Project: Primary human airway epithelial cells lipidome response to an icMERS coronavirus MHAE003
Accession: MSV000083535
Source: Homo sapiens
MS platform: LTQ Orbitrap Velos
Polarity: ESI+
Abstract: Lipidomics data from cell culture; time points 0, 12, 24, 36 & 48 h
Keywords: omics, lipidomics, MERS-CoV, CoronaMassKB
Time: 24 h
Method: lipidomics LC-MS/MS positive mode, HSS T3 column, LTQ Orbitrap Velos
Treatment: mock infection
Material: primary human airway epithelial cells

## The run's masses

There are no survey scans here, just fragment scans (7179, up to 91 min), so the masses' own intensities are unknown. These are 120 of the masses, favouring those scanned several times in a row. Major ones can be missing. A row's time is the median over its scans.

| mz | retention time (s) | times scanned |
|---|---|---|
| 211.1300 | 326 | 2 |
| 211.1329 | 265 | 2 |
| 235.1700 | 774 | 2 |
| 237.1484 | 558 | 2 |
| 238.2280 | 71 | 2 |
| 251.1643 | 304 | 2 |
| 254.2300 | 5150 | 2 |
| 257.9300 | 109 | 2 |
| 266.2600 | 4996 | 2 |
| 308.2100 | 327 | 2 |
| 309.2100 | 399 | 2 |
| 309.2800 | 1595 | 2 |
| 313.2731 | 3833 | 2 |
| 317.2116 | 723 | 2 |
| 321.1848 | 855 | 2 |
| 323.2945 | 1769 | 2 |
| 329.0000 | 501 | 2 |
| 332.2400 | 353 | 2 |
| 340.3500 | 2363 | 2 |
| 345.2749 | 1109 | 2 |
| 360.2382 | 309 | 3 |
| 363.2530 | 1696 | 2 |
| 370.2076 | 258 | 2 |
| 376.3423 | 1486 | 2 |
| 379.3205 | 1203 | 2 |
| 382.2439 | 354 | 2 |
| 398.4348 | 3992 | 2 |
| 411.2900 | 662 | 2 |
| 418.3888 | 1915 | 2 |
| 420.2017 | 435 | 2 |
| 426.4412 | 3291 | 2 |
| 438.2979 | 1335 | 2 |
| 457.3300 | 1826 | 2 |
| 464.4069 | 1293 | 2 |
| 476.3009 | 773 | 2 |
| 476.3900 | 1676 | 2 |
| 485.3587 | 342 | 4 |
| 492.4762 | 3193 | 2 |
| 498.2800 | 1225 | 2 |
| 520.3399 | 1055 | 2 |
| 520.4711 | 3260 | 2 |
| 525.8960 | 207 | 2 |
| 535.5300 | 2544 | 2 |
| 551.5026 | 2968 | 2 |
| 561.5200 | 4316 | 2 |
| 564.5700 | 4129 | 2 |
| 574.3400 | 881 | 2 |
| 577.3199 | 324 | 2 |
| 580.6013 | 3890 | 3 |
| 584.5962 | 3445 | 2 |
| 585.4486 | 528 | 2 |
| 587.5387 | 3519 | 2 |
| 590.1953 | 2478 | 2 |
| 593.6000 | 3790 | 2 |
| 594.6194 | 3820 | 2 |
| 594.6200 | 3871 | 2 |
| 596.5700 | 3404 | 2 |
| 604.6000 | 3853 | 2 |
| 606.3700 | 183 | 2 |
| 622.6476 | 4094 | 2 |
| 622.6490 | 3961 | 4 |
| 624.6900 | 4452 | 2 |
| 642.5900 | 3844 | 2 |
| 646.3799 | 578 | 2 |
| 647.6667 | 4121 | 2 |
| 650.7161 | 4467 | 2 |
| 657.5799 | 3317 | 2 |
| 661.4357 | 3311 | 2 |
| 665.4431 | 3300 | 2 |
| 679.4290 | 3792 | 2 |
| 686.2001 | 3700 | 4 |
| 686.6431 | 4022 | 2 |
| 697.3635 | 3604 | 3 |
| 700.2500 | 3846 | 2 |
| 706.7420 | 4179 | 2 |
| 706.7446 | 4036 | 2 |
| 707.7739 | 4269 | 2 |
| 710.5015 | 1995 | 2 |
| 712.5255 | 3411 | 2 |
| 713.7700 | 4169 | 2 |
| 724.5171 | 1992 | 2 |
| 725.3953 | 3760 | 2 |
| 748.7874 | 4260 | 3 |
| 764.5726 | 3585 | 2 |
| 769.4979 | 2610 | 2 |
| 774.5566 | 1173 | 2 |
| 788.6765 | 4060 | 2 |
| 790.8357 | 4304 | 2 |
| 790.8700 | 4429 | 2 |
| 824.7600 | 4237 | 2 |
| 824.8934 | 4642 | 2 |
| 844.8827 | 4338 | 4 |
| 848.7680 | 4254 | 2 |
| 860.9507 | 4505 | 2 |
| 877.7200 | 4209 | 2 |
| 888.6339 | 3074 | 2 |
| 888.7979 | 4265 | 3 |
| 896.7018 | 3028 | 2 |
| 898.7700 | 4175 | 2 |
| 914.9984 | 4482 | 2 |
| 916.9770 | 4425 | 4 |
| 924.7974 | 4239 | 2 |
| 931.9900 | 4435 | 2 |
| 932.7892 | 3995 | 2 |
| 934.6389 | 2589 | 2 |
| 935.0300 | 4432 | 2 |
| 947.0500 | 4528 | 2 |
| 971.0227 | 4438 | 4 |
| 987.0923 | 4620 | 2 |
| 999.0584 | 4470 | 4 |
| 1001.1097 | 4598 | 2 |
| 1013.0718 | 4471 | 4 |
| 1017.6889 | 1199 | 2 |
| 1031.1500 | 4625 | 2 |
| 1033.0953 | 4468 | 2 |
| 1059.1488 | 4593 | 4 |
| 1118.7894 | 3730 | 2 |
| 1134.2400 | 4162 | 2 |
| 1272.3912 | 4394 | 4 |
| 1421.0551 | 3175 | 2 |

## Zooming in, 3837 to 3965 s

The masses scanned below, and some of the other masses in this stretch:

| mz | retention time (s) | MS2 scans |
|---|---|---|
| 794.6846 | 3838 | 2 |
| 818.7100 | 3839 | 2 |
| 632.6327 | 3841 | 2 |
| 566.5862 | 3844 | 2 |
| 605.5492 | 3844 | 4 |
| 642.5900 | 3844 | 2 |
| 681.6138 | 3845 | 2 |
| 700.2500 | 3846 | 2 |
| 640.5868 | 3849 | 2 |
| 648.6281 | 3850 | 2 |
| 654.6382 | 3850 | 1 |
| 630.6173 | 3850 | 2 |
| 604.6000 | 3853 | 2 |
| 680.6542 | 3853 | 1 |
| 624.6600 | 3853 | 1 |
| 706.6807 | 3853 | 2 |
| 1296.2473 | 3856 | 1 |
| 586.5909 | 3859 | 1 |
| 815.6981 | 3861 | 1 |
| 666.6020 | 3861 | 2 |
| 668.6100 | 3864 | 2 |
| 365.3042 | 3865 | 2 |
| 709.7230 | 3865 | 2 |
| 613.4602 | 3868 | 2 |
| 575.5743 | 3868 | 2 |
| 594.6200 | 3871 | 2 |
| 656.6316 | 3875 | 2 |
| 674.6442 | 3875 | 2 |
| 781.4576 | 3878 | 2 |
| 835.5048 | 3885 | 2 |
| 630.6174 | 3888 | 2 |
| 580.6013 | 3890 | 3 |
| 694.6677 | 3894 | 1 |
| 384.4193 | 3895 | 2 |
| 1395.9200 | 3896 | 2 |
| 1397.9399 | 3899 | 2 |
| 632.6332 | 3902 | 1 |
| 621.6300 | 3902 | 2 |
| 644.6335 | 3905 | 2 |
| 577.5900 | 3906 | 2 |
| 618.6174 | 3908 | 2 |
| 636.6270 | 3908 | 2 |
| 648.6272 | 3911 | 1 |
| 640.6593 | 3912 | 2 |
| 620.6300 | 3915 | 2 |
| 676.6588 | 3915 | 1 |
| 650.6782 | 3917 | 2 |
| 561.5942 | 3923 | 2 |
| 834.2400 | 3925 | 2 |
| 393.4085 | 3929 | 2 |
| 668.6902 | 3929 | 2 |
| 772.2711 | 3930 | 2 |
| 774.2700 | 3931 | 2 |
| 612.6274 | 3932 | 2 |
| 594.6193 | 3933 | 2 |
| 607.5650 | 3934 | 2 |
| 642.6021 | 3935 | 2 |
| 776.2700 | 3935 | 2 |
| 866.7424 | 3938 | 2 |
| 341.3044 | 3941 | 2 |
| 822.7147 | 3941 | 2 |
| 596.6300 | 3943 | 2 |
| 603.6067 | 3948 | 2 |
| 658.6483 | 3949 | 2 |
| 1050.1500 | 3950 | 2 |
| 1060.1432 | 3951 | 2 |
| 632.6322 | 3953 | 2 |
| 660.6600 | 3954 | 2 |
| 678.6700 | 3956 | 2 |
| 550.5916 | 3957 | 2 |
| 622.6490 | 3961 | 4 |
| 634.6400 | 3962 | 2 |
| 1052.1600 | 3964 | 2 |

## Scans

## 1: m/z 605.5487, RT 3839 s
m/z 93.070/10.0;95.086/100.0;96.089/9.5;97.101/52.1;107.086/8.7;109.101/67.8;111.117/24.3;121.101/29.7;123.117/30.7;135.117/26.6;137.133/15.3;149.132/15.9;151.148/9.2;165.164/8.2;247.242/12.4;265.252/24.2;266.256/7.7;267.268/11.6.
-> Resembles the [M+H-H2O]+ spectrum of DG 34:1 (m/z 577.5190); the precursor differs by +C2H4. That gives C39H73O4+. The link is tentative.
Peak assignments:
  m/z 93.070 C7H9+
  m/z 95.086 C7H11+
  m/z 97.101 C7H13+
  m/z 107.086 C8H11+
  m/z 109.101 C8H13+
  m/z 111.117 C8H15+
  m/z 121.101 C9H13+
  m/z 123.117 C9H15+
  m/z 135.117 C10H15+
  m/z 137.133 C10H17+
  m/z 149.132 C11H17+
  m/z 151.148 C11H19+
  m/z 165.164 C12H21+
  m/z 247.242 C18H31+
  m/z 265.252 C18H33O+
  m/z 267.268 C18H35O+

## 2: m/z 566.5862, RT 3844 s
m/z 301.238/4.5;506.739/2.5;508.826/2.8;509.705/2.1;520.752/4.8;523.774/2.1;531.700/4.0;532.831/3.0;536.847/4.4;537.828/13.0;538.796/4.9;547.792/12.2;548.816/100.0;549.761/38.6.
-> Ion formula C37H76NO2+; adduct and structure open. This scan alone may not settle the call.

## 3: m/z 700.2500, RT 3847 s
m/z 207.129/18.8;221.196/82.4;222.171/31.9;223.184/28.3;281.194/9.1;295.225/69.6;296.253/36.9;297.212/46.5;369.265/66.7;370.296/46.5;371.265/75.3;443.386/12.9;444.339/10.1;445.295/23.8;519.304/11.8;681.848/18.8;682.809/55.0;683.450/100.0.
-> Likely siloxane background ion. This scan alone may not settle the call.

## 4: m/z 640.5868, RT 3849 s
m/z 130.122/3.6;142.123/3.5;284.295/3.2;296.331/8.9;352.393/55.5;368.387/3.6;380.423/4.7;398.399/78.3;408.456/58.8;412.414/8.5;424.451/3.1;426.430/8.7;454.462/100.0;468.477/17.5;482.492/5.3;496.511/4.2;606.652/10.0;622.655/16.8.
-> Ion formula C39H78NO5+; adduct and structure open.
Peak assignments:
  m/z 296.331 C20H42N+
  m/z 352.393 C24H50N+
  m/z 380.423 C26H54N+
  m/z 398.399 C25H52NO2+
  m/z 408.456 C28H58N+
  m/z 412.414 C26H54NO2+
  m/z 426.430 C27H56NO2+
  m/z 454.462 C29H60NO2+ loss of C10H18O3
  m/z 468.477 C30H62NO2+ loss of C9H16O3
  m/z 482.492 C31H64NO2+ loss of C8H14O3
  m/z 496.511 C32H66NO2+ loss of C7H12O3

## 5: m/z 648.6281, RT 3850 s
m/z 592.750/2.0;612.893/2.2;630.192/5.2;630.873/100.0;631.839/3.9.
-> Ion formula C42H82NO3+; adduct and structure open. This scan alone may not settle the call. Much of the strong signal is not assigned to this ion.

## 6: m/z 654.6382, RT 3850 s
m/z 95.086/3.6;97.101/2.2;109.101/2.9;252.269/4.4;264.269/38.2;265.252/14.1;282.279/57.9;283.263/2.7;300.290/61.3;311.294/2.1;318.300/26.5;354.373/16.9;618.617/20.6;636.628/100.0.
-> Probably Cer 41:0;O3, C41H83NO4, as [M+H]+.
Peak assignments:
  m/z 252.269 C17H34N+
  m/z 264.269 C18H34N+
  m/z 265.252 C18H33O+
  m/z 282.279 C18H36NO+
  m/z 300.290 C18H38NO2+
  m/z 318.300 C18H40NO3+
  m/z 354.373 C23H48NO+
  m/z 618.617 C41H80NO2+ loss of 2 H2O
  m/z 636.628 C41H82NO3+ loss of H2O

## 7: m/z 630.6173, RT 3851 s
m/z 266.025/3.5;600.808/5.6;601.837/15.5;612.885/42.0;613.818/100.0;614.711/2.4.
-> Ion formula C42H80NO2+; adduct and structure open. This scan alone may not settle the call. Much of the strong signal is not assigned to this ion.

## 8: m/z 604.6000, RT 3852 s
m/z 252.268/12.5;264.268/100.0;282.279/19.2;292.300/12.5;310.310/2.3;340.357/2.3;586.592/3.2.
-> The fragments point to ceramide: Cer 18:1;O2/22:0, C40H79NO3, [M+H-H2O]+.
Peak assignments:
  m/z 252.268 C17H34N+
  m/z 264.268 C18H34N+
  m/z 282.279 C18H36NO+
  m/z 292.300 C20H38N+

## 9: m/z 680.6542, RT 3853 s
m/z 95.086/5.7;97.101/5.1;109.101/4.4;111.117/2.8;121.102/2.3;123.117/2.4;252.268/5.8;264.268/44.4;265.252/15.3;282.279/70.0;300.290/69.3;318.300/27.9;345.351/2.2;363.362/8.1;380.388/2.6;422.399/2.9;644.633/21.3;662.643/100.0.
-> A weak lead: Cer 43:1;O3, C43H85NO4, [M+H]+.
Peak assignments:
  m/z 95.086 C7H11+
  m/z 97.101 C7H13+
  m/z 109.101 C8H13+
  m/z 252.268 C17H34N+
  m/z 264.268 C18H34N+
  m/z 265.252 C18H33O+
  m/z 282.279 C18H36NO+
  m/z 300.290 C18H38NO2+
  m/z 318.300 C18H40NO3+
  m/z 363.362 C25H47O+
  m/z 644.633 C43H82NO2+ loss of 2 H2O
  m/z 662.643 C43H84NO3+ loss of H2O

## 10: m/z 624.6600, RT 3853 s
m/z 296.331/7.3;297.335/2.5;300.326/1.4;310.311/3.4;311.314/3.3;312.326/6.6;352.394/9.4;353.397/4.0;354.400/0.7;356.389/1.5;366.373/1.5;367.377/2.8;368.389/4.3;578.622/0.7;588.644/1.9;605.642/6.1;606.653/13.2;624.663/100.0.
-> Likely formula C41H85NO2 ([M+H]+, ion C41H86NO2+).
Peak assignments:
  m/z 296.331 C20H42N+
  m/z 300.326 C19H42NO+
  m/z 310.311 C20H40NO+
  m/z 312.326 C20H42NO+
  m/z 352.394 C24H50N+
  m/z 356.389 C23H50NO+
  m/z 368.389 C24H50NO+
  m/z 578.622 C39H80NO+ loss of C2H6O
  m/z 588.644 C41H82N+ loss of 2 H2O
  m/z 606.653 C41H84NO+ loss of H2O
  m/z 624.663 C41H86NO2+ (precursor)

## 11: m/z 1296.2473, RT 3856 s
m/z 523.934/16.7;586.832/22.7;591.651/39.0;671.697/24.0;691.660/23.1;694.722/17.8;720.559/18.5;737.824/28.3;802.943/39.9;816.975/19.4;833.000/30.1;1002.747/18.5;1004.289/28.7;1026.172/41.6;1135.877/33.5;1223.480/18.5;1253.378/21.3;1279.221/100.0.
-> Tentative composition C84H163N2O6+. Another ion of the same compound would help confirm this. Much of the strong signal is not assigned to this ion.

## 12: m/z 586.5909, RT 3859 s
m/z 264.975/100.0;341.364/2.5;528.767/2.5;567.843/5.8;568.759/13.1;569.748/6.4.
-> Tentative composition C40H76NO+. Another ion of the same compound would help confirm this.

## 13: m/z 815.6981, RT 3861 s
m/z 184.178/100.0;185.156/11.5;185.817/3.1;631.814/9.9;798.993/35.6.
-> Tentative composition C47H96N2O6P+. This scan alone may not settle the call. Much of the strong signal is not assigned to this ion.

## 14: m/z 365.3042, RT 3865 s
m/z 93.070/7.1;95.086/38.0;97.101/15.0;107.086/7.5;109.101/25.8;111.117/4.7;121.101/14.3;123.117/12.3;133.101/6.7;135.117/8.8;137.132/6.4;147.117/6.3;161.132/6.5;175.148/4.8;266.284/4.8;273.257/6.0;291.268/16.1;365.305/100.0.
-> Ion formula C23H41O3+; adduct and structure open. Class: Glycerolipids.
Peak assignments:
  m/z 93.070 C7H9+
  m/z 95.086 C7H11+
  m/z 97.101 C7H13+
  m/z 107.086 C8H11+
  m/z 109.101 C8H13+
  m/z 111.117 C8H15+
  m/z 121.101 C9H13+
  m/z 123.117 C9H15+
  m/z 133.101 C10H13+
  m/z 135.117 C10H15+
  m/z 137.132 C10H17+
  m/z 147.117 C11H15+
  m/z 161.132 C12H17+
  m/z 175.148 C13H19+ loss of C10H22O3
  m/z 273.257 C20H33+ loss of C3H8O3
  m/z 291.268 C20H35O+ loss of C3H6O2
  m/z 365.305 C23H41O3+ (precursor)

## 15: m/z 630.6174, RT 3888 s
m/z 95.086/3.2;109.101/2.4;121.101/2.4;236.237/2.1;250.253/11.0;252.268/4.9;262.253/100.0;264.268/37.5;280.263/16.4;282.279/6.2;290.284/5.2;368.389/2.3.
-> Lipid: Cer 42:2;O2 (C42H81NO3, [M+H-H2O]+).
Peak assignments:
  m/z 250.253 C17H32N+
  m/z 252.268 C17H34N+
  m/z 262.253 C18H32N+
  m/z 264.268 C18H34N+
  m/z 280.263 C18H34NO+
  m/z 282.279 C18H36NO+
  m/z 290.284 C20H36N+

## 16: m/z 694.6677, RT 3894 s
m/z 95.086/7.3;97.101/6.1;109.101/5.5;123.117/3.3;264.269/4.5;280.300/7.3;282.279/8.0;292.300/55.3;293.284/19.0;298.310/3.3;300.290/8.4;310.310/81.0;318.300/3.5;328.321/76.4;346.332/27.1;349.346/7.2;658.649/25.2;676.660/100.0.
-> Likely formula C44H87NO4 ([M+H]+, ion C44H88NO4+). Class: Sphingolipids.
Peak assignments:
  m/z 95.086 C7H11+
  m/z 97.101 C7H13+
  m/z 109.101 C8H13+
  m/z 264.269 C18H34N+
  m/z 280.300 C19H38N+
  m/z 282.279 C18H36NO+
  m/z 292.300 C20H38N+
  m/z 293.284 C20H37O+
  m/z 300.290 C18H38NO2+
  m/z 310.310 C20H40NO+
  m/z 328.321 C20H42NO2+
  m/z 346.332 C20H44NO3+
  m/z 349.346 C24H45O+
  m/z 658.649 C44H84NO2+ loss of 2 H2O
  m/z 676.660 C44H86NO3+ loss of H2O

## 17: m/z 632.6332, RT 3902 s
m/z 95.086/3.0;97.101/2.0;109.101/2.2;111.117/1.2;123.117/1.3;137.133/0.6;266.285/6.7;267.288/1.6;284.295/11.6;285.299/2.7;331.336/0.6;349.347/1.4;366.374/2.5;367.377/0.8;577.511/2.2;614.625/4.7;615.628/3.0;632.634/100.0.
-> Ion formula C42H82NO2+; adduct and structure open.
Peak assignments:
  m/z 95.086 C7H11+
  m/z 97.101 C7H13+
  m/z 109.101 C8H13+
  m/z 111.117 C8H15+
  m/z 123.117 C9H15+
  m/z 137.133 C10H17+
  m/z 266.285 C18H36N+
  m/z 284.295 C18H38NO+
  m/z 331.336 C24H43+
  m/z 349.347 C24H45O+
  m/z 366.374 C24H48NO+
  m/z 614.625 C42H80NO+ loss of H2O
  m/z 632.634 C42H82NO2+ (precursor)

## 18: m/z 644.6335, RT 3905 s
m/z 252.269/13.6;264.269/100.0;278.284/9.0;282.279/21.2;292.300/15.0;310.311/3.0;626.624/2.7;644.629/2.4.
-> Cer 18:1;O2/25:1, C43H83NO3, [M+H-H2O]+; ceramide by its class-specific fragments.
Peak assignments:
  m/z 252.269 C17H34N+
  m/z 264.269 C18H34N+
  m/z 278.284 C19H36N+
  m/z 282.279 C18H36NO+
  m/z 292.300 C20H38N+
  m/z 644.629 C43H82NO2+ (precursor)

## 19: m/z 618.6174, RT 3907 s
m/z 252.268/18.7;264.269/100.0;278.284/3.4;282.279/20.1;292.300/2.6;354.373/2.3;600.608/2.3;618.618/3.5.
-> ceramide; Cer 18:1;O2/23:0; C41H81NO3; [M+H-H2O]+.
Peak assignments:
  m/z 252.268 C17H34N+
  m/z 264.269 C18H34N+
  m/z 282.279 C18H36NO+
  m/z 618.618 C41H80NO2+ (precursor)

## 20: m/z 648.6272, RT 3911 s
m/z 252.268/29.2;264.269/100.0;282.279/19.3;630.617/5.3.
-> [M+H]+ of Cer 18:1;O2/24:1, C42H81NO3 (rule-based lipid annotation).
Peak assignments:
  m/z 252.268 C17H34N+
  m/z 264.269 C18H34N+
  m/z 282.279 C18H36NO+
  m/z 630.617 C42H80NO2+ loss of H2O

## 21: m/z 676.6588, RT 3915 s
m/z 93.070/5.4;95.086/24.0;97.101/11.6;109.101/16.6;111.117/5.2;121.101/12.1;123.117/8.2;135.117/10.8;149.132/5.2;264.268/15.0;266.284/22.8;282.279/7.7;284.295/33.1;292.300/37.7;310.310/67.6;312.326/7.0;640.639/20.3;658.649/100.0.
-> Likely formula C44H85NO3 ([M+H]+, ion C44H86NO3+). Class: Sphingolipids.
Peak assignments:
  m/z 93.070 C7H9+
  m/z 95.086 C7H11+
  m/z 97.101 C7H13+
  m/z 109.101 C8H13+
  m/z 111.117 C8H15+
  m/z 121.101 C9H13+
  m/z 123.117 C9H15+
  m/z 135.117 C10H15+
  m/z 149.132 C11H17+
  m/z 264.268 C18H34N+
  m/z 266.284 C18H36N+
  m/z 282.279 C18H36NO+
  m/z 284.295 C18H38NO+
  m/z 292.300 C20H38N+
  m/z 310.310 C20H40NO+
  m/z 312.326 C20H42NO+
  m/z 640.639 C44H82NO+ loss of 2 H2O
  m/z 658.649 C44H84NO2+ loss of H2O

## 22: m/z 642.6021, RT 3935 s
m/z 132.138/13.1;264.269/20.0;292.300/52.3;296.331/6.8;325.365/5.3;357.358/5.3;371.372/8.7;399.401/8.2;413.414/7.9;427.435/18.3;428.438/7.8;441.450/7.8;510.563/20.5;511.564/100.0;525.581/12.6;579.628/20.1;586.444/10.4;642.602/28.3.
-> Tentative composition C39H80NO5+.

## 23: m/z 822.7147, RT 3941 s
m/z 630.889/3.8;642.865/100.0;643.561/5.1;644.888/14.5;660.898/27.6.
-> Ion formula C50H96NO7+; adduct and structure open. This scan alone may not settle the call. Much of the strong signal is not assigned to this ion.

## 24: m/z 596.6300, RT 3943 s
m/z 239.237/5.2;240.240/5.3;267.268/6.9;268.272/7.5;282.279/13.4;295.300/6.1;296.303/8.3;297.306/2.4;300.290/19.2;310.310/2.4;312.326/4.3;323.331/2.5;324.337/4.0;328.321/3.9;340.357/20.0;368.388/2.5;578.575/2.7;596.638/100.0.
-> Likely inorganic or metal-containing ion. This scan alone may not settle the call.

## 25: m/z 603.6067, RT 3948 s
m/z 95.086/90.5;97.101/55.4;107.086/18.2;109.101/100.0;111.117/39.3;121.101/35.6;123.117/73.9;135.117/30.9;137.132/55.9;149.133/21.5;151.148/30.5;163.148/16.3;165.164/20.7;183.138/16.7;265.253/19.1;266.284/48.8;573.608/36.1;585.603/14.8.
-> Ranked ion formulas (unconfirmed): C41H79O2+, score 0.59. Under C41H79O2+: fragment formulas: 265.253 C18H33O+, 183.138 C11H19O2+, 165.164 C12H21+, 163.148 C12H19+, 151.148 C11H19+, 149.133 C11H17+, 137.132 C10H17+, 135.117 C10H15+, 123.117 C9H15+, 121.101 C9H13+, 111.117 C8H15+, 109.101 C8H13+, 107.086 C8H11+, 97.101 C7H13+, 95.086 C7H11+. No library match.

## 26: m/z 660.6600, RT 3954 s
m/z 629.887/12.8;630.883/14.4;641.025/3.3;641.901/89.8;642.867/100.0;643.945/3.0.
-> Likely inorganic or metal-containing ion.

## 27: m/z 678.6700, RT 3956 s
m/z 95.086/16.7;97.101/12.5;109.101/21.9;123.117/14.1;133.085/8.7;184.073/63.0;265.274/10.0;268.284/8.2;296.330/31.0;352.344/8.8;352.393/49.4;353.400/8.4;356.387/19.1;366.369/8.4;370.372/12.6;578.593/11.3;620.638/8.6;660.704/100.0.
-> Fragments with one fitting formula: 123.117 C9H15+, 109.101 C8H13+, 97.101 C7H13+, 95.086 C7H11+. No confident formula. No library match.

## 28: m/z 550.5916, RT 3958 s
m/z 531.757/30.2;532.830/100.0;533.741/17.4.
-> Tentative composition C37H76NO+.

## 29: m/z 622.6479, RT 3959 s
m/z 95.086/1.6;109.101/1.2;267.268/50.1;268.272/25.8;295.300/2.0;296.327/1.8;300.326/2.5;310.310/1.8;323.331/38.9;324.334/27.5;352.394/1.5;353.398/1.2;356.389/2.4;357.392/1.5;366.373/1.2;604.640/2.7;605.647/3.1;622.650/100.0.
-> Tentative composition C41H84NO2+. This scan alone may not settle the call.
Peak assignments:
  m/z 267.268 C18H35O+
  m/z 300.326 C19H42NO+
  m/z 323.331 C22H43O+
  m/z 356.389 C23H50NO+
  m/z 604.640 C41H82NO+ loss of H2O
  m/z 622.650 C41H84NO2+ (precursor)

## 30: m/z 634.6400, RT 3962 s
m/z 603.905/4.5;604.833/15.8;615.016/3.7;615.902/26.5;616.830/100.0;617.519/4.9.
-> Tentative composition C42H82NO2+. The selected precursor is its M+2 isotope peak.

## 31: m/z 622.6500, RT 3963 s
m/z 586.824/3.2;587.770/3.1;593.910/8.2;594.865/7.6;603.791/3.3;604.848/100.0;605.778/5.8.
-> Tentative composition C41H84NO2+. This scan alone may not settle the call.

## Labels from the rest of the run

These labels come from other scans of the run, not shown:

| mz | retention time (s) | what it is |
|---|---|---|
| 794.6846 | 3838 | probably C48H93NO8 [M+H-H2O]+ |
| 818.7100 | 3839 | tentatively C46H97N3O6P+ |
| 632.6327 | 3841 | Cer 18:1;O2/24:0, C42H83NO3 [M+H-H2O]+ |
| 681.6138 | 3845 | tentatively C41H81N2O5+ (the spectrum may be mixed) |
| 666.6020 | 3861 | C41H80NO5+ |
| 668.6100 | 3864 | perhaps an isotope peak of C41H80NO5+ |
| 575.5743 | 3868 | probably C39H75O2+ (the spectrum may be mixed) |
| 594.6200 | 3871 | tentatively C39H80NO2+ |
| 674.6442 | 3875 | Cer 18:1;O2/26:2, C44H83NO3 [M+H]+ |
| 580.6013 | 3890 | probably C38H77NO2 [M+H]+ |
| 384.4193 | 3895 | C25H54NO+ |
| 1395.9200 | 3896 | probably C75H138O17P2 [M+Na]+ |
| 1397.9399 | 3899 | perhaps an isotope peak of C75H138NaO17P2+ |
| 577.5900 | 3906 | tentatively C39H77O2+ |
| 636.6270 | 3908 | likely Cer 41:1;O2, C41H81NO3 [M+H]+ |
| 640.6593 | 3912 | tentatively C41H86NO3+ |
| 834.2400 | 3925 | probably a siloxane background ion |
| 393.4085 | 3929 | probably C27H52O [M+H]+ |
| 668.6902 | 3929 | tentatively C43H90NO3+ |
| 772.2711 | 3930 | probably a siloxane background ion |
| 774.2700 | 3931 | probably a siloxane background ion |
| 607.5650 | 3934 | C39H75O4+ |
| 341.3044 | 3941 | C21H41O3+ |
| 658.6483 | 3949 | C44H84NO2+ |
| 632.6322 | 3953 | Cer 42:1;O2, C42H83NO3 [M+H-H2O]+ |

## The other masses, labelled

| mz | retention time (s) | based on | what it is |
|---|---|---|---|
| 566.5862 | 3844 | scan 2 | probably C37H76NO2+ |
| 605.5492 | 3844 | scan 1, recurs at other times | C39H73O4+ (perhaps background, or a peak's tail) |
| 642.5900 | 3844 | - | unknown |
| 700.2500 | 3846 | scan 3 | probably a siloxane background ion |
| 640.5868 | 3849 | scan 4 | C39H78NO5+ |
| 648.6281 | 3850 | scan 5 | probably C42H82NO3+ (the spectrum may be mixed) |
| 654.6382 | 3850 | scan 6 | likely Cer 41:0;O3, C41H83NO4 [M+H]+ |
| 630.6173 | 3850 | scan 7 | probably C42H80NO2+ (the spectrum may be mixed) |
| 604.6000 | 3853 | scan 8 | Cer 18:1;O2/22:0, C40H79NO3 [M+H-H2O]+ |
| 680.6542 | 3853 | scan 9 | tentatively Cer 43:1;O3, C43H85NO4 [M+H]+ |
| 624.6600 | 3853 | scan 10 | probably C41H85NO2 [M+H]+ |
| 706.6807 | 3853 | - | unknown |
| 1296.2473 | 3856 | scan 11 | tentatively C84H163N2O6+ (the spectrum may be mixed) |
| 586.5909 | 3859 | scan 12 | tentatively C40H76NO+ |
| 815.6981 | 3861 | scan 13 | tentatively C47H96N2O6P+ (the spectrum may be mixed) |
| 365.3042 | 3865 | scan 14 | C23H41O3+ |
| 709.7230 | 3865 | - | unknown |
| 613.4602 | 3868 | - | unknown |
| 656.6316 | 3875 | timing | probably [M+H-H2O]+ of the molecule that gives 674.6442 (Cer 18:1;O2/26:2) |
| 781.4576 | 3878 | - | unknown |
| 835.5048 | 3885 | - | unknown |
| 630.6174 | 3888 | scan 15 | Cer 42:2;O2, C42H81NO3 [M+H-H2O]+ |
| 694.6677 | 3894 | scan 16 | probably C44H87NO4 [M+H]+ |
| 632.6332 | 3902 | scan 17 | C42H82NO2+ |
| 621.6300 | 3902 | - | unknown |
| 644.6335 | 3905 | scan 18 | Cer 18:1;O2/25:1, C43H83NO3 [M+H-H2O]+ |
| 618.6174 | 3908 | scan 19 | Cer 18:1;O2/23:0, C41H81NO3 [M+H-H2O]+ |
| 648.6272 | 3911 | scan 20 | Cer 18:1;O2/24:1, C42H81NO3 [M+H]+ |
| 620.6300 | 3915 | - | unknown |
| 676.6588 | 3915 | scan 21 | probably C44H85NO3 [M+H]+ |
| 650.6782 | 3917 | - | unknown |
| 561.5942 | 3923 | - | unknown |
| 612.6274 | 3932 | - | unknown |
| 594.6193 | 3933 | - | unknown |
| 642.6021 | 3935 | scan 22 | tentatively C39H80NO5+ |
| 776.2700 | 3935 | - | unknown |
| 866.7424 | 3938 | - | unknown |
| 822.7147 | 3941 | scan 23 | probably C50H96NO7+ (the spectrum may be mixed) |
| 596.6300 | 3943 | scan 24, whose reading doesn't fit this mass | unknown |
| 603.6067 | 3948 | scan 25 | unknown |
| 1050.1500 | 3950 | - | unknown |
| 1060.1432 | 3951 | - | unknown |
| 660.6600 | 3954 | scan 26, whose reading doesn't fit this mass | unknown |
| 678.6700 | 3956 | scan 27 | unknown |
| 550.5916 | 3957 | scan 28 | tentatively C37H76NO+ |
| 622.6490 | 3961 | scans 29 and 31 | tentatively C41H84NO2+ |
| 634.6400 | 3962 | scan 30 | perhaps an isotope peak of C42H82NO2+ |
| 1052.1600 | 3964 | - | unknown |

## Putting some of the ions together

- At 3875 s, 2 masses probably come from one molecule, Cer 18:1;O2/26:2 (C44H83NO3): 674.6442 [M+H]+ and 656.6316 [M+H-H2O]+.